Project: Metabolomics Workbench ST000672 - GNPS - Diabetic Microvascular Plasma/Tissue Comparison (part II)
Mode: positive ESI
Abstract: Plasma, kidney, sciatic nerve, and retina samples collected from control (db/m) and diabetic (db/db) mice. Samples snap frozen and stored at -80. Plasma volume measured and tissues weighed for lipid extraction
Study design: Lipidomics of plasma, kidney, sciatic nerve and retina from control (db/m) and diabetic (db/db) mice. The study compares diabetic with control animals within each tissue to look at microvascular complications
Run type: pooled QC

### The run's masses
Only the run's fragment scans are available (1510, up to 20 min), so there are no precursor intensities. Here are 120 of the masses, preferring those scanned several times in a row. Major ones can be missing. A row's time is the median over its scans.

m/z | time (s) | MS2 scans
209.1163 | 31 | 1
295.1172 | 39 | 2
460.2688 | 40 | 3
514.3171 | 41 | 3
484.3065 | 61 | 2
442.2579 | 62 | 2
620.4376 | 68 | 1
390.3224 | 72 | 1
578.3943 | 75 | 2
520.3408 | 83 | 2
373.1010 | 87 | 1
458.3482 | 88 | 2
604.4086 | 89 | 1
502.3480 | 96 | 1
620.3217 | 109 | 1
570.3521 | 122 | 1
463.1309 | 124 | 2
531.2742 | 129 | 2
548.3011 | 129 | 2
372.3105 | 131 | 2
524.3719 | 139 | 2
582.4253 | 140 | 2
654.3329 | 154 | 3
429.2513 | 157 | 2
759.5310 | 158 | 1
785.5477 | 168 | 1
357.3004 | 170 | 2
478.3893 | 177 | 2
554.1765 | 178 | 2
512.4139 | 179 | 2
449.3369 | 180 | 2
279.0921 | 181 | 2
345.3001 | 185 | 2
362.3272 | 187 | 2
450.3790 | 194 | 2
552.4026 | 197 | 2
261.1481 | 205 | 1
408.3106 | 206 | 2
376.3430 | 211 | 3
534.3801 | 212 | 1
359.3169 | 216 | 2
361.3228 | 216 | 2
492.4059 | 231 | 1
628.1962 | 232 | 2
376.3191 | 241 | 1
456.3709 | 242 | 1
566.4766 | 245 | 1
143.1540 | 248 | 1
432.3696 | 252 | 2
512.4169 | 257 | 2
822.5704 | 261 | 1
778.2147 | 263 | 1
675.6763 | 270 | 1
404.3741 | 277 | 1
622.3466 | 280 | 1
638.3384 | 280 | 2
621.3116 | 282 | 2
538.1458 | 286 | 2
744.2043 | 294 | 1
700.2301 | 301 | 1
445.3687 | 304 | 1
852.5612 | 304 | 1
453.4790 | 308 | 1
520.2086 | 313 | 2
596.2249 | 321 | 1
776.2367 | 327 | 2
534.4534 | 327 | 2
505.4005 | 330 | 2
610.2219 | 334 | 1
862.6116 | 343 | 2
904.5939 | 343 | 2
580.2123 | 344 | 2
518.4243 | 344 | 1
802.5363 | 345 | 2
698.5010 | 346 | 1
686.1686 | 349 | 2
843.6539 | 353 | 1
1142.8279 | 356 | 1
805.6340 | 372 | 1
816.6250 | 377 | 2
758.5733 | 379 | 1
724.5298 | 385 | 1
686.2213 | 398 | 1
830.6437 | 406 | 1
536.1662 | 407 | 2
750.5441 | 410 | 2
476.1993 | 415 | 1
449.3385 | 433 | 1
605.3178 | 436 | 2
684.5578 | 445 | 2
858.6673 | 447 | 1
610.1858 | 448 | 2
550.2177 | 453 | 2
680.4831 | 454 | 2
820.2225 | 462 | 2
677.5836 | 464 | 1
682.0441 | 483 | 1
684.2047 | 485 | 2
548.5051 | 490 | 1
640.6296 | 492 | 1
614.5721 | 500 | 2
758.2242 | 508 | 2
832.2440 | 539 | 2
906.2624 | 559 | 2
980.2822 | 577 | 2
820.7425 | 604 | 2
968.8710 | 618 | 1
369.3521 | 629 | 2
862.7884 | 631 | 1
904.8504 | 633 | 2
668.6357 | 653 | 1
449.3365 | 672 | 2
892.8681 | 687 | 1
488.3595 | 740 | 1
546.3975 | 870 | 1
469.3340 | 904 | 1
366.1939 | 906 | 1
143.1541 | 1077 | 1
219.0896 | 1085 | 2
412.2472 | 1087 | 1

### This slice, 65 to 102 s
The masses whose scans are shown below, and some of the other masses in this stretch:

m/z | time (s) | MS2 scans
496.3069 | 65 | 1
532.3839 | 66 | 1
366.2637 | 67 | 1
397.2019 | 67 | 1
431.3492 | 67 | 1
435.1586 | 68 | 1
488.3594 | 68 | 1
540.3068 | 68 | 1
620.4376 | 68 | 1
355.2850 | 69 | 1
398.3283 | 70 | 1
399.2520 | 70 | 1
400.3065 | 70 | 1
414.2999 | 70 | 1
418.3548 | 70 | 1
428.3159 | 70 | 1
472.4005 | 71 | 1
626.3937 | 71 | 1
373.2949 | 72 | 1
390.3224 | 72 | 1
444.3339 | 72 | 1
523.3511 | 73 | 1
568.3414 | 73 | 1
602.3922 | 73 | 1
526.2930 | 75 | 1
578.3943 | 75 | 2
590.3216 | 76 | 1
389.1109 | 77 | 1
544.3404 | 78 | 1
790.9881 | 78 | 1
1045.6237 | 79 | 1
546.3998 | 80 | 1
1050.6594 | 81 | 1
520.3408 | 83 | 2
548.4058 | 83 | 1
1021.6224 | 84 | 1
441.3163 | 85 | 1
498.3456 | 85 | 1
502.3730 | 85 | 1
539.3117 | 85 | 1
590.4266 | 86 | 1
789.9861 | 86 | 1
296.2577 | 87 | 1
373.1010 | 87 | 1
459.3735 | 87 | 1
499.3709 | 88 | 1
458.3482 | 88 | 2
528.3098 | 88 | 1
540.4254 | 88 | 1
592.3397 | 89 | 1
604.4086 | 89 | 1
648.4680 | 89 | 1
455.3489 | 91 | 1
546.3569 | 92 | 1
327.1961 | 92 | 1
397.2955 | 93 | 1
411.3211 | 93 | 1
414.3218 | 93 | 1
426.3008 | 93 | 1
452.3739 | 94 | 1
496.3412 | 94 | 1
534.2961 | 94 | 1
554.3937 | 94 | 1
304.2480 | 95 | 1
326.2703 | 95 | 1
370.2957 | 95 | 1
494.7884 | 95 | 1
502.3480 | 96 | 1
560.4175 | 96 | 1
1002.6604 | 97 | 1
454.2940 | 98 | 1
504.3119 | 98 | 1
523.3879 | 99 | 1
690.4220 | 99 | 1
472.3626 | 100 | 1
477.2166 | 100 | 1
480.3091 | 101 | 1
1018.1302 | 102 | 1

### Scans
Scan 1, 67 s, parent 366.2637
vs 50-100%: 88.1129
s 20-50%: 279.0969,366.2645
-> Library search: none. Tentative formulas, best first: C21H36NO4+, score 0.36. Fragments with one fitting formula: 88.1129 C5H14N+.

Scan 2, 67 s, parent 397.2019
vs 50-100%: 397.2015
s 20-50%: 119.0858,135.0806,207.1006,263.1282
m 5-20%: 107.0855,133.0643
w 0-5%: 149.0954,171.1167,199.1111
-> Tentative composition C24H29O5+.
Peaks: 397.2015 = C24H29O5+ (precursor); 263.1282 = C15H19O4+; 171.1167 = C13H15+; 135.0806 = C9H11O+; 119.0858 = C9H11+; 107.0855 = C8H11+
Candidates for C24H30O6 [M+H-H2O]+, with the chance of each: Dimethyldibenzylidene sorbitol, Cc1ccc(C2OC3COC(c4ccc(C)c(C)c4)OC3C(C(O)CO)O2)cc1C: 0.10; Cc1cc(C)cc(C2OC3COC(c4cc(C)cc(C)c4)OC3C(C(O)CO)O2)c1: 0.03; something else: 0.87

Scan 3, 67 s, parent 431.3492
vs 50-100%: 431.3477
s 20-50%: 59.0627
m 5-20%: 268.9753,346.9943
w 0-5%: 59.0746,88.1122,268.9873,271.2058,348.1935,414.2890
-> Composition C23H47N2O5+; not identified further. This ion alone may not settle the call.

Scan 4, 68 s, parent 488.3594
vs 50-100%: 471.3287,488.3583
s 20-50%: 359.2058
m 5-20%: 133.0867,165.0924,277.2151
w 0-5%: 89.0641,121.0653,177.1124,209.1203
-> Composition C26H50NO7+; not identified further.

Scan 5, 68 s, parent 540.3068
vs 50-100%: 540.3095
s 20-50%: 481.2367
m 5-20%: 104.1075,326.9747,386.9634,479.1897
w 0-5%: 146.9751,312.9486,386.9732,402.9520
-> Likely formula C26H48NO7P ([M+Na]+, ion C26H48NNaO7P+). Likely class: Glycerophospholipids. This scan alone may not settle the call.
Peaks: 540.3095 = C26H48NNaO7P+ (precursor); 481.2367 = C23H39NaO7P+; 104.1075 = C5H14NO+

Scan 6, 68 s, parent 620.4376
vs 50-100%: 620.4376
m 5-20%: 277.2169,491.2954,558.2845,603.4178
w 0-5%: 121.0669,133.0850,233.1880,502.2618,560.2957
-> Composition C32H62NO10+; not identified further. This scan alone may not settle the call.

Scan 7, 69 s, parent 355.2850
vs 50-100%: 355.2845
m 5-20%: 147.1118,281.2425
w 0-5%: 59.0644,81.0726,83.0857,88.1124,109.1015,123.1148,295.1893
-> Tentative composition C21H39O4+.

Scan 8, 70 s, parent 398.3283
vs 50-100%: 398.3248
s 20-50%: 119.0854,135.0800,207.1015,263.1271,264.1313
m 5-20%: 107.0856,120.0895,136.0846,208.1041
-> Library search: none. Formula: undetermined. Fragments with one fitting formula: 119.0854 C9H11+, 107.0856 C8H11+.

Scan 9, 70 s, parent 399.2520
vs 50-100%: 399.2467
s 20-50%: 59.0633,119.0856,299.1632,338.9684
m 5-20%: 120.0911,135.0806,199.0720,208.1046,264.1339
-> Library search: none. Formula: undetermined. Fragments with one fitting formula: 119.0856 C9H11+.

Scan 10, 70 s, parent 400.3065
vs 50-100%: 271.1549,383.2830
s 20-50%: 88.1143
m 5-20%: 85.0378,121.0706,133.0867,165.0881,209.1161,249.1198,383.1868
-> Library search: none. Tentative formulas, best first: C22H42NO5+, score 0.68. If C22H42NO5+: assigned ions: 383.2830 C22H39O5+, 271.1549 C14H23O5+.

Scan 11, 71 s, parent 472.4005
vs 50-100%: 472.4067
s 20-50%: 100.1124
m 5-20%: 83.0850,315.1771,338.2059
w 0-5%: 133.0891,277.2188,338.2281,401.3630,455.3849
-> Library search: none. Tentative formulas, best first: C27H54NO5+, score 0.58. If C27H54NO5+: fragment formulas: 401.3630 C24H49O4+, 83.0850 C6H11+.

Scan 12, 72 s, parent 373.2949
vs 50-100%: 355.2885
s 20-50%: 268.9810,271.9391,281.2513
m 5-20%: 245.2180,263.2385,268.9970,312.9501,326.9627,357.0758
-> Tentatively the lipid MG 18:1;O (C21H40O5, [M+H]+). This scan alone may not settle the call.
Peaks: 355.2885 = C21H39O4+; 263.2385 = C18H31O+

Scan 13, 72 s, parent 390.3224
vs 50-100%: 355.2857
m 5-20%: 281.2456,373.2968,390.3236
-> Appears at about the same time as scan 12, and together they fit one molecule, C21H40O5, as [M+H]+ there and [M+NH4]+ here. The ion is then C21H44NO5+.
Peaks: 390.3236 = C21H44NO5+ (precursor); 373.2968 = C21H41O5+; 355.2857 = C21H39O4+

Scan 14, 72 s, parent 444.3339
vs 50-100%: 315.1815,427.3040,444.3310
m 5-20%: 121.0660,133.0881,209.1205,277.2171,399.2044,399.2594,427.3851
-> Composition C24H46NO6+; not identified further. This scan alone may not settle the call.

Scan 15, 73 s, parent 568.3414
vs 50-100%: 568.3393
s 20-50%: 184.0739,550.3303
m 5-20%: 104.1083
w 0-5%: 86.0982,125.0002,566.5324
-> Level 3: LPC 22:6 | C30H50NO7P | [M+H]+. The chain is known only by its carbons and double bonds.
Peaks: 568.3393 = C30H51NO7P+ (precursor); 550.3303 = C30H49NO6P+; 184.0739 = C5H15NO4P+; 125.0002 = C2H6O4P+; 104.1083 = C5H14NO+

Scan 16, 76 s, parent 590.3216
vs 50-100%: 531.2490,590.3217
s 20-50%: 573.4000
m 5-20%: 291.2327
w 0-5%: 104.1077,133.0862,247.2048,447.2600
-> Elutes with scan 15, and the two masses fit one molecule, C30H50NO7P, as [M+H]+ there and [M+Na]+ here. Probably LPC 22:6, C30H50NO7P, as [M+Na]+.
Peaks: 590.3217 = C30H50NNaO7P+ (precursor); 531.2490 = C27H41NaO7P+; 247.2048 = C15H28NaO+; 104.1077 = C5H14NO+

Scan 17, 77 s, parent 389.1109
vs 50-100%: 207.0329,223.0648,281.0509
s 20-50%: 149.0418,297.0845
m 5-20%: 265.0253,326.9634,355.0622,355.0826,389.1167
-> Likely siloxane background ion.

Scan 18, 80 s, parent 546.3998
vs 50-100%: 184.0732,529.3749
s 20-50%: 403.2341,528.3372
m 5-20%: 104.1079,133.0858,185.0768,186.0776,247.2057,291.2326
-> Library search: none. Formula: undetermined. Mass differences fit NH3 to 529.3749. Fragments with one fitting formula: 104.1079 C5H14NO+.

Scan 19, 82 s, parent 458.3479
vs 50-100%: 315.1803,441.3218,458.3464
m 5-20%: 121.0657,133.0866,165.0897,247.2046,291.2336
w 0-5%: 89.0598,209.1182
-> Likely formula C25H44O6 ([M+NH4]+, ion C25H48NO6+). Likely class: Benzene and substituted derivatives.
Peaks: 458.3464 = C25H48NO6+ (precursor); 441.3218 = C25H45O6+; 315.1803 = C16H27O6+; 209.1182 = C12H17O3+; 121.0657 = C8H9O+
Candidates for C25H44O6 [M+NH4]+, with the chance of each: CCCCCCC(C)(C)c1ccc(OCCOCCOCCOCCOCCO)cc1: 0.50; CCCCCCCCCc1ccc(OCCOCCOCCOCCOCCO)cc1: 0.06; CCC(C)CCC(CC)c1ccc(OCCOCCOCCOCCOCCO)cc1: 0.04; CCCCCC(C)(CC)c1ccc(OCCOCCOCCOCCOCCO)cc1: 0.04; something else: 0.36

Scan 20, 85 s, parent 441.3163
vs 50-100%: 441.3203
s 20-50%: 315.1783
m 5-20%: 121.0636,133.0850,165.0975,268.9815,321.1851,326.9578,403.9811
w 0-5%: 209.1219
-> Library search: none. Formula: undetermined.

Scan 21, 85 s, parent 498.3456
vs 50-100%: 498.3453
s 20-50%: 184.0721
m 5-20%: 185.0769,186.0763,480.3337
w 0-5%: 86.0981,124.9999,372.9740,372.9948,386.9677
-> Tentative composition C24H51NO7P+. What was isolated is the M+2 isotope of that ion.

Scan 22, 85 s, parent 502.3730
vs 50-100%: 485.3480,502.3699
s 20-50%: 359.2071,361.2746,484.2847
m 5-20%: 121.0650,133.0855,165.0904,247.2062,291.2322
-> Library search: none. Formula: undetermined. Mass differences fit NH3 to 485.3480.

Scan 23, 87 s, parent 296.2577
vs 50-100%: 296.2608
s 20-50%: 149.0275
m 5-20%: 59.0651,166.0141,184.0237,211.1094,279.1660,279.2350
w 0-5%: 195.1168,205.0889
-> Tentative composition C18H34NO2+. This scan alone may not settle the call.

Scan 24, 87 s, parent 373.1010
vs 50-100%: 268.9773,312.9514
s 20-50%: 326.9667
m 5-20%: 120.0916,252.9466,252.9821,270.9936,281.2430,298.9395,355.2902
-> Likely metal adduct ion.

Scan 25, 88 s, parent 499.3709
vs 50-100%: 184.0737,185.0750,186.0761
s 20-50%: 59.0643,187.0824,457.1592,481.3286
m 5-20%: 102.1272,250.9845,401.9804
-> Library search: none. Formula: undetermined. Fragments with one fitting formula: 102.1272 C6H16N+.

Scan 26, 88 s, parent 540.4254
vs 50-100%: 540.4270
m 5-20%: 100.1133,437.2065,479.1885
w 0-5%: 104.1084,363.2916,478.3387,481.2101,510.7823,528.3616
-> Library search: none. Formula: undetermined. Fragments with one fitting formula: 104.1084 C5H14NO+, 100.1133 C6H14N+. Often a marker: 104.1084 (choline); isomers are possible.

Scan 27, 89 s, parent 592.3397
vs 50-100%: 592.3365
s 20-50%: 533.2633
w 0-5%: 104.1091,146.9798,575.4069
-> Probably LPC 22:5, C30H52NO7P, as [M+Na]+.
Peaks: 592.3365 = C30H52NNaO7P+ (precursor); 533.2633 = C27H43NaO7P+

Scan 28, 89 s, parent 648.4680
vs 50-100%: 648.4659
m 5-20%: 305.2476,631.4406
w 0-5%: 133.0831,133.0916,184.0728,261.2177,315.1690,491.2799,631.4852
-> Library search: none. Formula: undetermined. Mass differences fit NH3 to 631.4406.

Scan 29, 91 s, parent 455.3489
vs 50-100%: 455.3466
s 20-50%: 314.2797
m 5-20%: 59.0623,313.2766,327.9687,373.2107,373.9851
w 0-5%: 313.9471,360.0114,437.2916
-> Tentative composition C25H47N2O5+. This ion alone may not settle the call.

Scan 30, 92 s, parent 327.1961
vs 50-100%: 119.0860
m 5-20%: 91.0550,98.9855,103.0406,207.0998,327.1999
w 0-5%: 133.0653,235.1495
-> Tentative composition C21H27O3+.
Peaks: 327.1999 = C21H27O3+ (precursor); 235.1495 = C18H19+; 133.0653 = C9H9O+; 119.0860 = C9H11+; 103.0406 = C4H7O3+; 91.0550 = C7H7+

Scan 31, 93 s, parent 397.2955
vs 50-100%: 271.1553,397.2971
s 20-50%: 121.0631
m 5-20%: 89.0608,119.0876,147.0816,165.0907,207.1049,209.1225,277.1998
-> [M+H]+ of C23H40O5; a weak lead is CCCCCCC(C)(C)c1ccc(OCCOCCOCCOCCO)cc1 or something close to it. This scan alone may not settle the call.
Peaks: 397.2971 = C23H41O5+ (precursor); 271.1553 = C14H23O5+; 147.0816 = C10H11O+
Candidates for C23H40O5 [M+H]+, with the chance of each: CCCCCCC(C)(C)c1ccc(OCCOCCOCCOCCO)cc1: 0.34; CCCC(C)(CC(C)C)c1ccc(OCCOCCOCCOCCO)cc1: 0.05; CCC(C)CCC(CC)c1ccc(OCCOCCOCCOCCO)cc1: 0.04; something else: 0.57

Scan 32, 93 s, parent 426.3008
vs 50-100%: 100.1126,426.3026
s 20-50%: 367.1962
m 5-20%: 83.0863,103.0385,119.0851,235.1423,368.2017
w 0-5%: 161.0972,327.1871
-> Tentative composition C27H40NO3+.
Peaks: 426.3026 = C27H40NO3+ (precursor); 161.0972 = C11H13O+; 119.0851 = C9H11+; 103.0385 = C4H7O3+; 100.1126 = C6H14N+; 83.0863 = C6H11+

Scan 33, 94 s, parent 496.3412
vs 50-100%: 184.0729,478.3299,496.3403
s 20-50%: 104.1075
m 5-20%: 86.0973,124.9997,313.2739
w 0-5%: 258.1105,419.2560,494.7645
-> LPC 16:0, C24H50NO7P, [M+H]+; lysophosphatidylcholine by its class-specific fragments.
Peaks: 496.3403 = C24H51NO7P+ (precursor); 478.3299 = C24H49NO6P+; 419.2560 = C21H40O6P+; 313.2739 = C19H37O3+; 258.1105 = C8H21NO6P+; 184.0729 = C5H15NO4P+; 124.9997 = C2H6O4P+; 104.1075 = C5H14NO+; 86.0973 = C5H12N+

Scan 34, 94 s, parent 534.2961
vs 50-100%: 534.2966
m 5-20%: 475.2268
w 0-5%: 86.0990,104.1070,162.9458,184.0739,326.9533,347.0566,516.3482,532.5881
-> Appears at about the same time as scan 33, and together they fit one molecule, C24H50NO7P, as [M+H]+ there and [M+K]+ here. That would make the ion C24H50KNO7P+.
Peaks: 534.2966 = C24H50KNO7P+ (precursor); 475.2268 = C21H41KO7P+; 104.1070 = C5H14NO+

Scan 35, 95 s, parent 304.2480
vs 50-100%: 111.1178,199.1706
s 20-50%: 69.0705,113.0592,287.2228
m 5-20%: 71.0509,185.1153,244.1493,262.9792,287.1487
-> Likely 2,2,4-Trimethyl-1,3-pentadienol diisobutyrate, CC(C)C(=O)OCC(C)(C)C(OC(=O)C(C)C)C(C)C (C16H30O4, [M+NH4]+). Likely class: Carboxylic acids and derivatives.
Peaks: 287.2228 = C16H31O4+; 199.1706 = C12H23O2+; 113.0592 = C6H9O2+; 111.1178 = C8H15+; 69.0705 = C5H9+
Candidates for C16H30O4 [M+NH4]+, with the chance of each: 2,2,4-Trimethyl-1,3-pentadienol diisobutyrate, CC(C)C(=O)OCC(C)(C)C(OC(=O)C(C)C)C(C)C: 0.87; something else: 0.13

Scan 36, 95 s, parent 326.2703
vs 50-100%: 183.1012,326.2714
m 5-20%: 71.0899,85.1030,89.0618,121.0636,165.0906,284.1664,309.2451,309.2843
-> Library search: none. Tentative formulas, best first: C19H36NO3+, score 0.87. Top candidate: [M+H]+ of C19H35NO3. If C19H36NO3+: assigned ions: 309.2451 C19H33O3+, 183.1012 C10H15O3+. Mass differences fit NH3 to 309.2451.

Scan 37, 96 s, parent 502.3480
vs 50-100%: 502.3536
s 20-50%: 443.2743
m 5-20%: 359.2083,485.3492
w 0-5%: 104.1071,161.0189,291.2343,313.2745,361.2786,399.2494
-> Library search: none. Formula: undetermined. Mass differences fit C3H9N to 443.2743. Fragments with one fitting formula: 104.1071 C5H14NO+.

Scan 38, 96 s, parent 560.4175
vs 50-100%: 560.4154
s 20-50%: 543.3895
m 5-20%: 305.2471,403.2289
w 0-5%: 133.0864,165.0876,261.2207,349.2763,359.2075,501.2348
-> Likely formula C30H54O8 ([M+NH4]+, ion C30H58NO8+). This scan alone may not settle the call.
Peaks: 560.4154 = C30H58NO8+ (precursor); 543.3895 = C30H55O8+; 359.2075 = C18H31O7+; 305.2471 = C20H33O2+
Candidates for C30H54O8 [M+NH4]+, with the chance of each: CCCCCCCCCCc1ccc(OCCOCCOCCOCCOCCOCCOCCO)cc1 (in silico): 0.16; something else: 0.84

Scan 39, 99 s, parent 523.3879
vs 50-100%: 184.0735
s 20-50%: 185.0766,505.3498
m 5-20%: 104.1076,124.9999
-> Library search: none. Tentative formulas, best first: C26H56N2O6P+, score 0.21. Fragments with one fitting formula: 104.1076 C5H14NO+.

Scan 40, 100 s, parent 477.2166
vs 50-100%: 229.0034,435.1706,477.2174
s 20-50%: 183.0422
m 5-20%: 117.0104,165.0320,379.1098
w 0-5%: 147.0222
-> Tentative composition C22H39O7P2+. Likely class: Benzene and substituted derivatives.
Peaks: 477.2174 = C22H39O7P2+ (precursor); 435.1706 = C19H33O7P2+; 379.1098 = C15H25O7P2+; 229.0034 = C5H11O6P2+; 165.0320 = C5H10O4P+; 147.0222 = C5H8O3P+

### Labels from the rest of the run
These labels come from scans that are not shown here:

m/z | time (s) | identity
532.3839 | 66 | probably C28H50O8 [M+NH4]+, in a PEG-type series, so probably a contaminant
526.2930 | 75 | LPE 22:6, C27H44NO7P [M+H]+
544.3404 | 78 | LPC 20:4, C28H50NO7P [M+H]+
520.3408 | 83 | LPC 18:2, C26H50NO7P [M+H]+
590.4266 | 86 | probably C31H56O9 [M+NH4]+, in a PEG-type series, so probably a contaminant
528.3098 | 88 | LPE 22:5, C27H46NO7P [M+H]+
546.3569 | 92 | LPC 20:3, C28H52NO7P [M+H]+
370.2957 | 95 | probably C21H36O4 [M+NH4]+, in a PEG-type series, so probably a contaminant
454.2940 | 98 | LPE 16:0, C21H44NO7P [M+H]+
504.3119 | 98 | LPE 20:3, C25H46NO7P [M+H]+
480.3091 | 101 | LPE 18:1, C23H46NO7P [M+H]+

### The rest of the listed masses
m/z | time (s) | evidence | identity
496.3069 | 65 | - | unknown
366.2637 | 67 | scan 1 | unknown
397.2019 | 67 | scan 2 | tentatively C24H29O5+
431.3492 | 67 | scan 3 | probably C23H47N2O5+
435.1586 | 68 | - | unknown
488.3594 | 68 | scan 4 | probably C26H50NO7+, in a PEG-type series, so probably a contaminant
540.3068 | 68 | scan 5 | probably C26H48NO7P [M+Na]+
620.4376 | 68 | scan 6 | probably C32H62NO10+, in a PEG-type series, so probably a contaminant
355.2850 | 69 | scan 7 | tentatively C21H39O4+
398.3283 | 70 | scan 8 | unknown
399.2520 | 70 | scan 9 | unknown
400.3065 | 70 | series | probably a PEG-type polymer or detergent, one of a series with steps of C2H4O
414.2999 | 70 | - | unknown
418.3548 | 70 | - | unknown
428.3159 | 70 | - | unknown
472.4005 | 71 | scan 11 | unknown
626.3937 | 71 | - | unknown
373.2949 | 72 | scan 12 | tentatively MG 18:1;O, C21H40O5 [M+H]+
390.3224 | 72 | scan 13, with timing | probably [M+NH4]+ of the molecule that gives 373.2949 (tentatively MG 18:1;O)
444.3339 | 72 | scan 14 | probably C24H46NO6+, in a PEG-type series, so probably a contaminant
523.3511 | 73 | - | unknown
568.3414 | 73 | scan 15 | LPC 22:6, C30H50NO7P [M+H]+
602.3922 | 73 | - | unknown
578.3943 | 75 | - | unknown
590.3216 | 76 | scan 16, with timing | probably [M+Na]+ of the molecule that gives 568.3414 (LPC 22:6)
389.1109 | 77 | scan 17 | probably a siloxane background ion
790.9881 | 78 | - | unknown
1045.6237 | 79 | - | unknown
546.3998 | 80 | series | probably a PEG-type polymer or detergent, one of a series with steps of C2H4O
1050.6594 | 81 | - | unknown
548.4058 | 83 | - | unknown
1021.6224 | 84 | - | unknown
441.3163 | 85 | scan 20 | unknown
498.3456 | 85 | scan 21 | perhaps an isotope peak of C24H51NO7P+
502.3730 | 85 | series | probably a PEG-type polymer or detergent, one of a series with steps of C2H4O
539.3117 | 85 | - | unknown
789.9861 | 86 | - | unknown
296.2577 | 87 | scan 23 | tentatively C18H34NO2+
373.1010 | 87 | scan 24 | probably a metal adduct ion
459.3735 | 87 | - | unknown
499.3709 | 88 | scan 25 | unknown
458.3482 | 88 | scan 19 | probably C25H44O6 [M+NH4]+, in a PEG-type series, so probably a contaminant
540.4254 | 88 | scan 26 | unknown
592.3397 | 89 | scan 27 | likely LPC 22:5, C30H52NO7P [M+Na]+
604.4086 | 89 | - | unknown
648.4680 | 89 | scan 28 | unknown
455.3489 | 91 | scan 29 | tentatively C25H47N2O5+
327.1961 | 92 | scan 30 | tentatively C21H27O3+
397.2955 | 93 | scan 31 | tentatively CCCCCCC(C)(C)c1ccc(OCCOCCOCCOCCO)cc1 or an isomer, C23H40O5 [M+H]+, usually a lab contaminant
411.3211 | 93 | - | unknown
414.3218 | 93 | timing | probably [M+NH4]+ of the molecule that gives 397.2955 (tentatively CCCCCCC(C)(C)c1ccc(OCCOCCOCCOCCO)cc1 or an isomer), usually a lab contaminant
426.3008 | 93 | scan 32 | tentatively C27H40NO3+
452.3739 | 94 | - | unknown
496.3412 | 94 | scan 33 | LPC 16:0, C24H50NO7P [M+H]+
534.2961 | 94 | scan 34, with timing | probably [M+K]+ of the molecule that gives 496.3412 (LPC 16:0)
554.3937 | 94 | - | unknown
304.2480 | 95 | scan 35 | likely 2,2,4-Trimethyl-1,3-pentadienol diisobutyrate, C16H30O4 [M+NH4]+, usually a lab contaminant
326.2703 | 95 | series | probably a PEG-type polymer or detergent, one of a series with steps of C2H4O
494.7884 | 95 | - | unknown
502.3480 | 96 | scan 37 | unknown
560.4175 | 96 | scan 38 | probably C30H54O8 [M+NH4]+
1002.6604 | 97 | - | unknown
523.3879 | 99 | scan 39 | unknown
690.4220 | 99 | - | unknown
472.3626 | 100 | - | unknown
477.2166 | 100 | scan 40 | tentatively C22H39O7P2+
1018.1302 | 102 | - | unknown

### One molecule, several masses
- At 72 s, 2 masses probably come from one molecule, tentatively MG 18:1;O (C21H40O5): 373.2949 [M+H]+ and 390.3224 [M+NH4]+.
- At 73 s, 2 masses probably come from one molecule, LPC 22:6 (C30H50NO7P): 568.3414 [M+H]+ and 590.3216 [M+Na]+.
- At 93 s, 2 masses probably come from one molecule, tentatively CCCCCCC(C)(C)c1ccc(OCCOCCOCCOCCO)cc1 or an isomer (C23H40O5), usually a lab contaminant: 397.2955 [M+H]+ and 414.3218 [M+NH4]+.
- At 94 s, 2 masses probably come from one molecule, LPC 16:0 (C24H50NO7P): 496.3412 [M+H]+ and 534.2961 [M+K]+.